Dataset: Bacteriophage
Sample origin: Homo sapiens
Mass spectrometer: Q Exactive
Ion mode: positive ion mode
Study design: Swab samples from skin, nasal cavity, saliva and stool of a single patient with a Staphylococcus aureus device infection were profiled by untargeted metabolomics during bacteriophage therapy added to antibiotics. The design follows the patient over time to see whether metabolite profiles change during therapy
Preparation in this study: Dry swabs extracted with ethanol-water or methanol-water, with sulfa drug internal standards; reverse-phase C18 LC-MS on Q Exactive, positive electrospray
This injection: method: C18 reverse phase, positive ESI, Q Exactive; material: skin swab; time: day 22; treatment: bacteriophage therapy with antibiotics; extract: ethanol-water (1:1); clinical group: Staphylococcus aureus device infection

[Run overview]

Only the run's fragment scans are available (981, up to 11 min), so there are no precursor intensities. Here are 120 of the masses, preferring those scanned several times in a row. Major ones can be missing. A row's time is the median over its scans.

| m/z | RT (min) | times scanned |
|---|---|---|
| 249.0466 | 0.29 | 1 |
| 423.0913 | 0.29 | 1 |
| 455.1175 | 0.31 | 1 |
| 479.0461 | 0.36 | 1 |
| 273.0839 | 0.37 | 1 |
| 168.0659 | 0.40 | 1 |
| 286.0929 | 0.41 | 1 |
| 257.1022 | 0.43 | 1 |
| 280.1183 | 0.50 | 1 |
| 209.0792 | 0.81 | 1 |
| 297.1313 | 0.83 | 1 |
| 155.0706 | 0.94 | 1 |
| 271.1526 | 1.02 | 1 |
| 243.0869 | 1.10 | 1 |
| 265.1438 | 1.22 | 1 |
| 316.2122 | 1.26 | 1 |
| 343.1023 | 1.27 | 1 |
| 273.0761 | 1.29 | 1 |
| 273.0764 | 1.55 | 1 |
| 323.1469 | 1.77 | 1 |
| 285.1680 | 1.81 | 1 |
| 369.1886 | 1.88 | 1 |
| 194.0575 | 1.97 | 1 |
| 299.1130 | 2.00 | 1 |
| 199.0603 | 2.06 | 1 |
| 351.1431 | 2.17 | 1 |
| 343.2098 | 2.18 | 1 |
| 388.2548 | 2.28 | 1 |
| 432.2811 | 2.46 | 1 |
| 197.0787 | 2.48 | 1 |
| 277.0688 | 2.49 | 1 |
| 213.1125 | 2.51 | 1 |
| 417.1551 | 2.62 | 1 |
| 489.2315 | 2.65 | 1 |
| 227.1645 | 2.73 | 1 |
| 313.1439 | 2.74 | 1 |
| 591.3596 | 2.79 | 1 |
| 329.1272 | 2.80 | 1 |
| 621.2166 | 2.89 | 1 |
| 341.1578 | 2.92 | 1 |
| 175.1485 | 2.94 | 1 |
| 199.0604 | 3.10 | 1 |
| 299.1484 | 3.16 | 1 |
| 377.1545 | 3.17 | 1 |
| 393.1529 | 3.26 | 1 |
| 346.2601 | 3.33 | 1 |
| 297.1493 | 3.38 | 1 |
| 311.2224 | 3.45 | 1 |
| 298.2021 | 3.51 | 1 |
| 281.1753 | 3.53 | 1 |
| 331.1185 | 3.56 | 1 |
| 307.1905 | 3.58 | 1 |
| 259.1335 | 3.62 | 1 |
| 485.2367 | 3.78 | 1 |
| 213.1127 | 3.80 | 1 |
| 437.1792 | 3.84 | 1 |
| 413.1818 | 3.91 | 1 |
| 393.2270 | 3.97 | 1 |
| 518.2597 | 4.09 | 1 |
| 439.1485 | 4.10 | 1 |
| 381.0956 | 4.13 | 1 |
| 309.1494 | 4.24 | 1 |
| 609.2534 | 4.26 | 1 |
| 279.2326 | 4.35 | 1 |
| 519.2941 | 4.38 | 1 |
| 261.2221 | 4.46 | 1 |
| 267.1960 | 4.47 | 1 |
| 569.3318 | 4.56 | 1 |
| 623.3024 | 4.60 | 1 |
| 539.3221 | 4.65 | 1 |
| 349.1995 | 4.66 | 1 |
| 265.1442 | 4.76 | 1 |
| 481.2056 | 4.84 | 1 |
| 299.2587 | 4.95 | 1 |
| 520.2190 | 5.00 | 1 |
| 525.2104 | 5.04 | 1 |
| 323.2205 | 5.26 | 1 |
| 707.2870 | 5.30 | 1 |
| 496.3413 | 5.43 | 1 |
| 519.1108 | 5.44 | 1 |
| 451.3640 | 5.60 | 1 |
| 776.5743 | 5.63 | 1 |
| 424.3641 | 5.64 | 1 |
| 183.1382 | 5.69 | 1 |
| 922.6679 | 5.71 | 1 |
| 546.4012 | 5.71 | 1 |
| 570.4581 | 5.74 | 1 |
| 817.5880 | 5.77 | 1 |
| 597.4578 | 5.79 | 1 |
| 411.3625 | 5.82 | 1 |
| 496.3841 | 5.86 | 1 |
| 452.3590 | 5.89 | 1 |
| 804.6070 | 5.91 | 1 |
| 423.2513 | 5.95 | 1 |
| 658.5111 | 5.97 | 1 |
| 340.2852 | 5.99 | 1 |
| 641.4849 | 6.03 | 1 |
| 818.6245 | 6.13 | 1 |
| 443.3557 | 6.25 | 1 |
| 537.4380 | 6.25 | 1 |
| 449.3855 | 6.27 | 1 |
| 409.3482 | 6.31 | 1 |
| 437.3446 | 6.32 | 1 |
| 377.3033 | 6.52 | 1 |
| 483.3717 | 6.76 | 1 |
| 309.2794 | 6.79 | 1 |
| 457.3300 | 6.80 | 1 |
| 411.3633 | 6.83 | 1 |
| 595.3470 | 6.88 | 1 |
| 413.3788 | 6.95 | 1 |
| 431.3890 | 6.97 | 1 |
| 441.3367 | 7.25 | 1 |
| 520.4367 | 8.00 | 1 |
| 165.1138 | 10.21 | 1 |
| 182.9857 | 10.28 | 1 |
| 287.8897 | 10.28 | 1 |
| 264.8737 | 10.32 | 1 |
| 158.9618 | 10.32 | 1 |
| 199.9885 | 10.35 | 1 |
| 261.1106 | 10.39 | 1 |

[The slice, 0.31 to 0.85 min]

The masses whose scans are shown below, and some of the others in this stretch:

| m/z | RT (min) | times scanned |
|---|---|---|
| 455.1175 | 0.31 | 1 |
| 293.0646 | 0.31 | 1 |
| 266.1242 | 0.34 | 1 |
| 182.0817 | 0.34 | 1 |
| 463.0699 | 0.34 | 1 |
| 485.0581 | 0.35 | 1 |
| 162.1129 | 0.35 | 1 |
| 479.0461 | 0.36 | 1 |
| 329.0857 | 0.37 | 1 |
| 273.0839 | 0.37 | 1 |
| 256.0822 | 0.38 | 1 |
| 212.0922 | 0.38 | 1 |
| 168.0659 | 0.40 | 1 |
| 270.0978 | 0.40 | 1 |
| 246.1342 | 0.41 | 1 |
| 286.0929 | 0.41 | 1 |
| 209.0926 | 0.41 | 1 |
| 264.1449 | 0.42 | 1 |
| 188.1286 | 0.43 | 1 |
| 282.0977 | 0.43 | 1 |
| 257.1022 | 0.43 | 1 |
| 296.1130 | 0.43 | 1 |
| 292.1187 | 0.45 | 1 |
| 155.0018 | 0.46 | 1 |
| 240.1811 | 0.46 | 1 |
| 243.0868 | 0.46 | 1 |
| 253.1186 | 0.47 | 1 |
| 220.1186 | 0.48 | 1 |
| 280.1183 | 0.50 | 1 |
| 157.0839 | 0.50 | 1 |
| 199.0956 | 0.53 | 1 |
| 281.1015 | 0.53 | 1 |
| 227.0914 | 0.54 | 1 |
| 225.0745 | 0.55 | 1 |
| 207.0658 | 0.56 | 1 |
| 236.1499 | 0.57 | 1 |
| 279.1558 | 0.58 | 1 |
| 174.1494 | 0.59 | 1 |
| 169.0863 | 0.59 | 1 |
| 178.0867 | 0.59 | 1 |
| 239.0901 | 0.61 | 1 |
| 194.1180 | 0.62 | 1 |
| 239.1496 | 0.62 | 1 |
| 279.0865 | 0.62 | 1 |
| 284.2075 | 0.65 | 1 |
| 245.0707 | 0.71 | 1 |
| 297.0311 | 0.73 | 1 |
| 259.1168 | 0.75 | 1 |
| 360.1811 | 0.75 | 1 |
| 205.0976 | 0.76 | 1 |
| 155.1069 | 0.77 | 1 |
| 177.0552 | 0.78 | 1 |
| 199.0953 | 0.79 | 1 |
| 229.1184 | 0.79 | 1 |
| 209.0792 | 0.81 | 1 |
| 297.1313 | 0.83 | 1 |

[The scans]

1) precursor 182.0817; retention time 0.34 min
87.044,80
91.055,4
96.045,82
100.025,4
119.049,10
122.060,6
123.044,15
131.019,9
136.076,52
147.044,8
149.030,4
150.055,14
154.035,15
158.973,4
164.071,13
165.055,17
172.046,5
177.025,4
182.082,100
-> The ion is C9H12NO3+.
Structure candidates for C9H11NO3 [M+H]+, most likely first: 0.06 4-(4-oxo-1-pyridinyl)butanoic acid, O=C(O)CCCn1ccc(=O)cc1; 0.04 4-(2-oxo-1-pyridinyl)butanoic acid, O=C(O)CCCn1ccccc1=O; 0.04 O=C([O-])CCC[n+]1cccc(O)c1 (in silico); 0.86 not listed
Peaks: 87.044: C4H7O2+; 91.055: C7H7+; 96.045: C5H6NO+; 119.049: C8H7O+; 122.060: C7H8NO+; 123.044: C7H7O2+; 136.076: C8H10NO+; 147.044: C9H7O2+; 150.055: C8H8NO2+; 164.071: C9H10NO2+; 165.055: C9H9O3+; 182.082: C9H12NO3+ (precursor)

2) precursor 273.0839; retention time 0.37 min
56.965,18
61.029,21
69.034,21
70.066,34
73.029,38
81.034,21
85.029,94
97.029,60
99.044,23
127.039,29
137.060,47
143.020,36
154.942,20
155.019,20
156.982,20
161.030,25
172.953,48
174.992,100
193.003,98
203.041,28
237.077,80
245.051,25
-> Low-mass fragments fit 127.039 C6H7O3+, 99.044 C5H7O2+, 97.029 C5H5O2+, 85.029 C4H5O2+, 81.034 C5H5O+, 73.029 C3H5O2+, 70.066 C4H8N+, 69.034 C4H5O+, 61.029 C2H5O2+. Possible markers: 70.066 (proline immonium). No confident formula. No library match.

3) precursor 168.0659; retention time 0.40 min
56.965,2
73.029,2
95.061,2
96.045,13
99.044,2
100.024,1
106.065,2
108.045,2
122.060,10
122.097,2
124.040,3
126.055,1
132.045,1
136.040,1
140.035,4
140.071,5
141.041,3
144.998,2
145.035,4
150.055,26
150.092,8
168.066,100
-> The ion is C8H10NO3+.
Peaks: 73.029: C3H5O2+; 96.045: C5H6NO+; 99.044: C5H7O2+; 106.065: C7H8N+; 108.045: C6H6NO+; 122.060: C7H8NO+; 124.040: C6H6NO2+; 126.055: C6H8NO2+; 132.045: C8H6NO+; 136.040: C7H6NO2+; 140.035: C6H6NO3+; 140.071: C7H10NO2+; 150.055: C8H8NO2+; 168.066: C8H10NO3+ (precursor)

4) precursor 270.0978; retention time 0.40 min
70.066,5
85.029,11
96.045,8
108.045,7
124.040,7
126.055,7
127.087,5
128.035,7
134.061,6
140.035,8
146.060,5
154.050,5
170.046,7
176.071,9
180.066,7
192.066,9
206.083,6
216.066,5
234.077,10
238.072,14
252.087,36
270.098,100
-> The ion is C12H16NO6+.
Peaks: 70.066: C4H8N+; 85.029: C4H5O2+; 96.045: C5H6NO+; 108.045: C6H6NO+; 124.040: C6H6NO2+; 126.055: C6H8NO2+; 128.035: C5H6NO3+; 134.061: C8H8NO+; 140.035: C6H6NO3+; 146.060: C9H8NO+; 154.050: C7H8NO3+; 170.046: C7H8NO4+; 176.071: C10H10NO2+; 180.066: C9H10NO3+; 192.066: C10H10NO3+; 216.066: C12H10NO3+; 234.077: C12H12NO4+; 238.072: C11H12NO5+; 252.087: C12H14NO5+; 270.098: C12H16NO6+ (precursor)

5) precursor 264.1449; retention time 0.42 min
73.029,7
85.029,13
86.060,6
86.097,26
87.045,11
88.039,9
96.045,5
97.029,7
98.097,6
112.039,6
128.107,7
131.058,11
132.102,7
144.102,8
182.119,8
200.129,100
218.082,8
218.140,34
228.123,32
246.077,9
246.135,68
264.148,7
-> C11H22NO6+; most likely C11H21NO6 as [M+H]+. No structure assigned. Likely class: Carboxylic acids and derivatives.
Structure candidates for C11H21NO6 [M+H]+, most likely first: 0.19 CC(C)CC(NCC(=O)C(O)C(O)CO)C(=O)O; 0.06 CC(C)CC(NCC1(O)OCC(O)C1O)C(=O)O (in silico); 0.75 not listed
Peaks: 73.029: C3H5O2+; 85.029: C4H5O2+; 86.060: C4H8NO+; 86.097: C5H12N+; 87.045: C4H7O2+; 88.039: C3H6NO2+; 96.045: C5H6NO+; 97.029: C5H5O2+; 98.097: C6H12N+; 112.039: C5H6NO2+; 128.107: C7H14NO+; 132.102: C6H14NO2+; 144.102: C7H14NO2+; 182.119: C10H16NO2+; 200.129: C10H18NO3+; 218.140: C10H20NO4+; 228.123: C11H18NO4+; 246.135: C11H20NO5+; 264.148: C11H22NO6+ (precursor)

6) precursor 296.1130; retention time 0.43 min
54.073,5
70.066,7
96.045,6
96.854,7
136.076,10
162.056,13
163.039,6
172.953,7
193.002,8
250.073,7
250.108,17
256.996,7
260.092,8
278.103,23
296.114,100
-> The ion is C14H18NO6+.
Peaks: 70.066: C4H8N+; 96.045: C5H6NO+; 136.076: C8H10NO+; 162.056: C9H8NO2+; 163.039: C9H7O3+; 250.108: C13H16NO4+; 260.092: C14H14NO4+; 278.103: C14H16NO5+; 296.114: C14H18NO6+ (precursor)

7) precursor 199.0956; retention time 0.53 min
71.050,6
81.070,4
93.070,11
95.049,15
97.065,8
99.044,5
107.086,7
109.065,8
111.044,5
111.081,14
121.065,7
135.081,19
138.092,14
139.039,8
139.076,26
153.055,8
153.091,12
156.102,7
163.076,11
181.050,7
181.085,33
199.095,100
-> Precursor loses H2O to 181.085, CH2O2 to 153.091, C2H6O to 153.055. Low-mass fragments fit 153.055 C8H9O3+, 139.076 C8H11O2+, 139.039 C7H7O3+, 138.092 C8H12NO+, 135.081 C9H11O+, 121.065 C8H9O+, 111.081 C7H11O+, 111.044 C6H7O2+, 109.065 C7H9O+, 107.086 C8H11+, 99.044 C5H7O2+, 97.065 C6H9O+, 95.049 C6H7O+, 93.070 C7H9+, 81.070 C6H9+, 71.050 C4H7O+. No confident formula. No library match.

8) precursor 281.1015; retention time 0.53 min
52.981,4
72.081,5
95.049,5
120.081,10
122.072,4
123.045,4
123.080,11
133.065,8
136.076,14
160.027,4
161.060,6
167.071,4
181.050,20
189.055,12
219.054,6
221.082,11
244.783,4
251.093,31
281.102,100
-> Low-mass fragments fit 167.071 C9H11O3+, 136.076 C8H10NO+, 123.045 C7H7O2+, 122.072 C6H8N3+, 120.081 C8H10N+, 95.049 C6H7O+, 72.081 C4H10N+. Possible markers: 136.076 (tyrosine immonium), 120.081 (phenylalanine immonium). No confident formula. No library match.

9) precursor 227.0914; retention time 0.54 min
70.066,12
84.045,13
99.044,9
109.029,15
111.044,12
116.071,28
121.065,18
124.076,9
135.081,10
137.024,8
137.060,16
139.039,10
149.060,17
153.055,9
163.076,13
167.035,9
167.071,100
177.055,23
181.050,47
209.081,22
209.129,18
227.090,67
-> Precursor loses H2O to 209.081, C2H6O to 181.050, C2H4O2 to 167.071, CH2O2 + H2O to 163.076. Low-mass fragments fit 167.071 C9H11O3+, 153.055 C8H9O3+, 139.039 C7H7O3+, 135.081 C9H11O+, 124.076 C7H10NO+, 121.065 C8H9O+, 116.071 C5H10NO2+, 111.044 C6H7O2+, 109.029 C6H5O2+, 84.045 C4H6NO+, 70.066 C4H8N+. No confident formula. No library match.

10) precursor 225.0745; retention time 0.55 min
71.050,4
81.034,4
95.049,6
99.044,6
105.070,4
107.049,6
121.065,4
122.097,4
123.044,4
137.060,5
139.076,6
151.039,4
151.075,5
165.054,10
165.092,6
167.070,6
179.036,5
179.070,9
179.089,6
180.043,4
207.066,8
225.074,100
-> Best ion formula, uncertain: C9H14NaO5+. This ion alone may not settle the call.
Peaks: 71.050: C4H7O+; 81.034: C5H5O+; 95.049: C6H7O+; 99.044: C5H7O2+; 105.070: C8H9+; 107.049: C7H7O+; 121.065: C8H9O+; 123.044: C7H7O2+; 137.060: C8H9O2+; 139.076: C8H11O2+; 151.039: C8H7O3+; 151.075: C9H11O2+; 165.054: C9H9O3+; 167.070: C9H11O3+; 225.074: C9H14NaO5+ (precursor)

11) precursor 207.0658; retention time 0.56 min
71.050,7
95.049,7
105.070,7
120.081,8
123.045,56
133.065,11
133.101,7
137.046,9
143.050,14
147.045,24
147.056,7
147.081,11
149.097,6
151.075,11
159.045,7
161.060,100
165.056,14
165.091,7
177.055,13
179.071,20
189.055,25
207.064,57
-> The ion is C11H11O4+.
Peaks: 71.050: C4H7O+; 95.049: C6H7O+; 105.070: C8H9+; 123.045: C7H7O2+; 133.065: C9H9O+; 143.050: C10H7O+; 147.045: C9H7O2+; 151.075: C9H11O2+; 159.045: C10H7O2+; 161.060: C10H9O2+; 165.056: C9H9O3+; 177.055: C10H9O3+; 179.071: C10H11O3+; 189.055: C11H9O3+; 207.064: C11H11O4+ (precursor)

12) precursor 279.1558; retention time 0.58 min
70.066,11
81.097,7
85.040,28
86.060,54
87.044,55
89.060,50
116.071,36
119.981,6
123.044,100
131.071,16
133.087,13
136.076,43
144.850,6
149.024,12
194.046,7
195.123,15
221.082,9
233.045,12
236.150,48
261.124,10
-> Best ion formula, uncertain: C11H23N2O6+.
Peaks: 70.066: C4H8N+; 85.040: C3H5N2O+; 86.060: C4H8NO+; 87.044: C4H7O2+; 89.060: C4H9O2+; 116.071: C5H10NO2+; 123.044: C7H7O2+; 131.071: C6H11O3+; 133.087: C6H13O3+; 136.076: C8H10NO+; 149.024: C8H5O3+; 195.123: C8H19O5+; 236.150: C10H22NO5+

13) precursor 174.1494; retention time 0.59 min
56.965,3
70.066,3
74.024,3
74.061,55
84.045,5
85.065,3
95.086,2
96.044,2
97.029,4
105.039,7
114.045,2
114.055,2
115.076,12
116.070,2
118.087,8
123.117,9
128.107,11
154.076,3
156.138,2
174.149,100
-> Tentatively CC1(C)CC(O)CC(C)(C)N1O (C9H19NO2, [M+H]+).
Structure candidates for C9H19NO2 [M+H]+, most likely first: 0.64 CC1(C)CC(O)CC(C)(C)N1O; 0.06 (1-hydroxy-2,2,5,5-tetramethylpyrrolidin-3-yl)methanol, CC1(C)CC(CO)C(C)(C)N1O; 0.30 not listed
Peaks: 70.066: C4H8N+; 74.024: C2H4NO2+; 74.061: C3H8NO+; 84.045: C4H6NO+; 85.065: C5H9O+; 95.086: C7H11+; 115.076: C6H11O2+; 116.070: C5H10NO2+; 118.087: C5H12NO2+; 128.107: C7H14NO+; 156.138: C9H18NO+; 174.149: C9H20NO2+ (precursor)

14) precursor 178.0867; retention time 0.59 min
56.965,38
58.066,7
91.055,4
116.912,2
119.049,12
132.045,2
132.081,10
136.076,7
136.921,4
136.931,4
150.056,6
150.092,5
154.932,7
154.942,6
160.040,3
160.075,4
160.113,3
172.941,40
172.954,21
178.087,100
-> The ion is C10H12NO2+.

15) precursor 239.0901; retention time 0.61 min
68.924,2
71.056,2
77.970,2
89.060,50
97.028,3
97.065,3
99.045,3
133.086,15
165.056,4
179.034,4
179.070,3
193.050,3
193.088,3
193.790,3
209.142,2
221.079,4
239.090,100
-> C10H16NaO5+; most likely C10H16O5 as [M+Na]+. No structure assigned. A better scan would help confirm this.
Peaks: 89.060: C4H9O2+; 97.028: C5H5O2+; 97.065: C6H9O+; 99.045: C5H7O2+; 133.086: C6H13O3+; 165.056: C9H9O3+; 179.070: C10H11O3+; 221.079: C10H14NaO4+; 239.090: C10H16NaO5+ (precursor)

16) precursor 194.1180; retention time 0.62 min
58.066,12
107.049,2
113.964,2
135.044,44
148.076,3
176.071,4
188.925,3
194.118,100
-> [M]+ of C11H16NO2; a weak lead is (4-carboxyphenyl)methyl-trimethylazanium, C[N+](C)(C)Cc1ccc(C(=O)O)cc1 or something close to it.
Structure candidates for C11H16NO2 [M]+, most likely first: 0.49 (4-carboxyphenyl)methyl-trimethylazanium, C[N+](C)(C)Cc1ccc(C(=O)O)cc1; 0.06 (3-carboxyphenyl)methyl-trimethylazanium, C[N+](C)(C)Cc1cccc(C(=O)O)c1; 0.45 not listed
Peaks: 58.066: C3H8N+; 107.049: C7H7O+; 135.044: C8H7O2+; 148.076: C9H10NO+; 194.118: C11H16NO2+ (precursor)

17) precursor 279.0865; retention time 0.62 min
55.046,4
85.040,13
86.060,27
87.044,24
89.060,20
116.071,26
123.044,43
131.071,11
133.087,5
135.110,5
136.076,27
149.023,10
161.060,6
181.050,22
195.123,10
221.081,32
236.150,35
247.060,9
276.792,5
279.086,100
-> Precursor loses CH4O to 247.060. Low-mass fragments fit 136.076 C8H10NO+, 133.087 C6H13O3+, 131.071 C6H11O3+, 123.044 C7H7O2+, 116.071 C5H10NO2+, 89.060 C4H9O2+, 87.044 C4H7O2+, 86.060 C4H8NO+, 85.040 C3H5N2O+. Possible markers: 136.076 (tyrosine immonium), 89.060 (polyethylene glycol unit). No confident formula. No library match.

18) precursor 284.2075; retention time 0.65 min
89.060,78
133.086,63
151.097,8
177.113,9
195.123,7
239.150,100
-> Tentatively 3,6,9,12,15-Pentaoxaheptadecan-1-ol, CCOCCOCCOCCOCCOCCO (C12H26O6, [M+NH4]+).
Structure candidates for C12H26O6 [M+NH4]+, most likely first: 0.55 3,6,9,12,15-Pentaoxaheptadecan-1-ol, CCOCCOCCOCCOCCOCCO; 0.45 not listed
Peaks: 89.060: C4H9O2+; 133.086: C6H13O3+; 151.097: C6H15O4+; 195.123: C8H19O5+; 239.150: C10H23O6+

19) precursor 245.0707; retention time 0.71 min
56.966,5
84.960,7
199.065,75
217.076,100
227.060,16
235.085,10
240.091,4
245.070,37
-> Reads as metal adduct ion.

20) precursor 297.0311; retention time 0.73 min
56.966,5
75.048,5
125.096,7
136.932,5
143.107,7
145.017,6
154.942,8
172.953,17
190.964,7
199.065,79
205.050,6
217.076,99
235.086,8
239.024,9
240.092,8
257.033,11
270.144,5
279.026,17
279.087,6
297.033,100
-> No confident formula. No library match.

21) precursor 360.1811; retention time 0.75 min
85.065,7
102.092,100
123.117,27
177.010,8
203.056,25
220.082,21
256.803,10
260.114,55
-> Low-mass fragments fit 123.117 C9H15+, 102.092 C5H12NO+, 85.065 C5H9O+. No confident formula. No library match.

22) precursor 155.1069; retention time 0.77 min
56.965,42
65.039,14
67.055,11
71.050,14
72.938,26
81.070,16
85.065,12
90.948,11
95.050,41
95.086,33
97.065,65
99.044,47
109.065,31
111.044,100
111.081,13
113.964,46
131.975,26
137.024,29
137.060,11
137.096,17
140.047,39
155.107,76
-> C9H15O2+; most likely C9H14O2 as [M+H]+. No structure assigned.
Peaks: 65.039: C5H5+; 67.055: C5H7+; 71.050: C4H7O+; 81.070: C6H9+; 85.065: C5H9O+; 95.050: C6H7O+; 95.086: C7H11+; 97.065: C6H9O+; 99.044: C5H7O2+; 109.065: C7H9O+; 111.044: C6H7O2+; 111.081: C7H11O+; 137.096: C9H13O+; 155.107: C9H15O2+ (precursor)

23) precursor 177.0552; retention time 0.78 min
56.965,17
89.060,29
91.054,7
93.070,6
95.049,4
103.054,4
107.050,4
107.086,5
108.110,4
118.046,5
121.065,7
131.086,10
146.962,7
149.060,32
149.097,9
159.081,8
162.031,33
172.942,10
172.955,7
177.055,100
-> The ion is C10H9O3+.

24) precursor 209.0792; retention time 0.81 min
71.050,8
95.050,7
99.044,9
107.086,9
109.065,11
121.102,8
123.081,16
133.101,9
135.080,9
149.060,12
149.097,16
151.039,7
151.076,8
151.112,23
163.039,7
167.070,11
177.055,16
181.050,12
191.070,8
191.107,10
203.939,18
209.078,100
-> Best ion formula, uncertain: C9H14NaO4+.

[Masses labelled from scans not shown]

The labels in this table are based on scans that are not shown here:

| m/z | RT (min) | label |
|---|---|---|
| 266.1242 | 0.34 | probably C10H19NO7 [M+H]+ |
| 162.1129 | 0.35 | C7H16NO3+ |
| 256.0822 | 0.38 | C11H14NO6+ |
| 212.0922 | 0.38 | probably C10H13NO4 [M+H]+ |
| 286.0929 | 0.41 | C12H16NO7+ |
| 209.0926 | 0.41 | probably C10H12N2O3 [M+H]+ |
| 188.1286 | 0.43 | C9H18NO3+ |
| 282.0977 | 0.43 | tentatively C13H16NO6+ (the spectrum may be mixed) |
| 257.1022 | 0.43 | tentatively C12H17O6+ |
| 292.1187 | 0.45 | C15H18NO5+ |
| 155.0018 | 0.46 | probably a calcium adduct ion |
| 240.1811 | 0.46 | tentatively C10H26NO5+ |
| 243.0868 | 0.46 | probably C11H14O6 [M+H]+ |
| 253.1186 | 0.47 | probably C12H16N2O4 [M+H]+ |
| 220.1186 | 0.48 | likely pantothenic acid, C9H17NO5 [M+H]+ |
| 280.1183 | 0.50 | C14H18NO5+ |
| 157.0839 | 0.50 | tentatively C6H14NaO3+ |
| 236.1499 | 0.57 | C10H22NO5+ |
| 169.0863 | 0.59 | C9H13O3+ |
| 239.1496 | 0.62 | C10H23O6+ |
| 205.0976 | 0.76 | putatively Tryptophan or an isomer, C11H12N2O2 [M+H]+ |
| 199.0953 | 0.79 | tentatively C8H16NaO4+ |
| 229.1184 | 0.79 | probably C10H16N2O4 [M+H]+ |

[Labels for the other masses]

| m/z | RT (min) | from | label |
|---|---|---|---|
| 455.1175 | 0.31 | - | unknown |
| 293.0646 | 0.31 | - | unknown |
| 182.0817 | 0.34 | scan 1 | C9H12NO3+ |
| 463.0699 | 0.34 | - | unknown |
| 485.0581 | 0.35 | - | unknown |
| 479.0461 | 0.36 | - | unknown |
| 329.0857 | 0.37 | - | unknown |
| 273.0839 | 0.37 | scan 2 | unknown |
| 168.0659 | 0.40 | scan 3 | C8H10NO3+ |
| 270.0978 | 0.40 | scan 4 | C12H16NO6+ |
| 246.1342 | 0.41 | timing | probably [M+H-H2O]+ of the molecule that gives 264.1449 (C11H21NO6) |
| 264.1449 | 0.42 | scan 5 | probably C11H21NO6 [M+H]+ |
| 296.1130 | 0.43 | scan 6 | C14H18NO6+ |
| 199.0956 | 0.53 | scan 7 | unknown |
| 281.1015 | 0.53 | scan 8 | unknown |
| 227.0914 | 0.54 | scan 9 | unknown |
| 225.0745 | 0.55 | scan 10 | tentatively C9H14NaO5+ |
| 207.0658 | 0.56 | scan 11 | C11H11O4+ |
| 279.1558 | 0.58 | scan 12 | tentatively C11H23N2O6+ |
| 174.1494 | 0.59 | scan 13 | tentatively CC1(C)CC(O)CC(C)(C)N1O, C9H19NO2 [M+H]+ |
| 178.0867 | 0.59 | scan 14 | probably C10H12NO2+ |
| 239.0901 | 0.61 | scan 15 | probably C10H16O5 [M+Na]+ |
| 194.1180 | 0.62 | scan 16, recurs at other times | tentatively (4-carboxyphenyl)methyl-trimethylazanium or an isomer, C11H16NO2 [M]+, usually a lab contaminant (perhaps background, or a peak's tail) |
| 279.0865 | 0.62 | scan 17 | unknown |
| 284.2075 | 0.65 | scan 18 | tentatively 3,6,9,12,15-Pentaoxaheptadecan-1-ol, C12H26O6 [M+NH4]+, usually a lab contaminant |
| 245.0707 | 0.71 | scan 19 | probably a metal adduct ion |
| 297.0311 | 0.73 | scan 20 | unknown |
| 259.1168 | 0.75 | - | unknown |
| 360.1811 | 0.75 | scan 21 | unknown |
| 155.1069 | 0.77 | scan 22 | probably C9H14O2 [M+H]+ |
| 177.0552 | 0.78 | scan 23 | probably C10H9O3+ |
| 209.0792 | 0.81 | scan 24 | tentatively C9H14NaO4+ |
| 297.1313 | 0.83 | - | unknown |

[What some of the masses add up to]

- At 0.42 min, 2 masses probably come from one molecule, C11H21NO6: 264.1449 [M+H]+ and 246.1342 [M+H-H2O]+.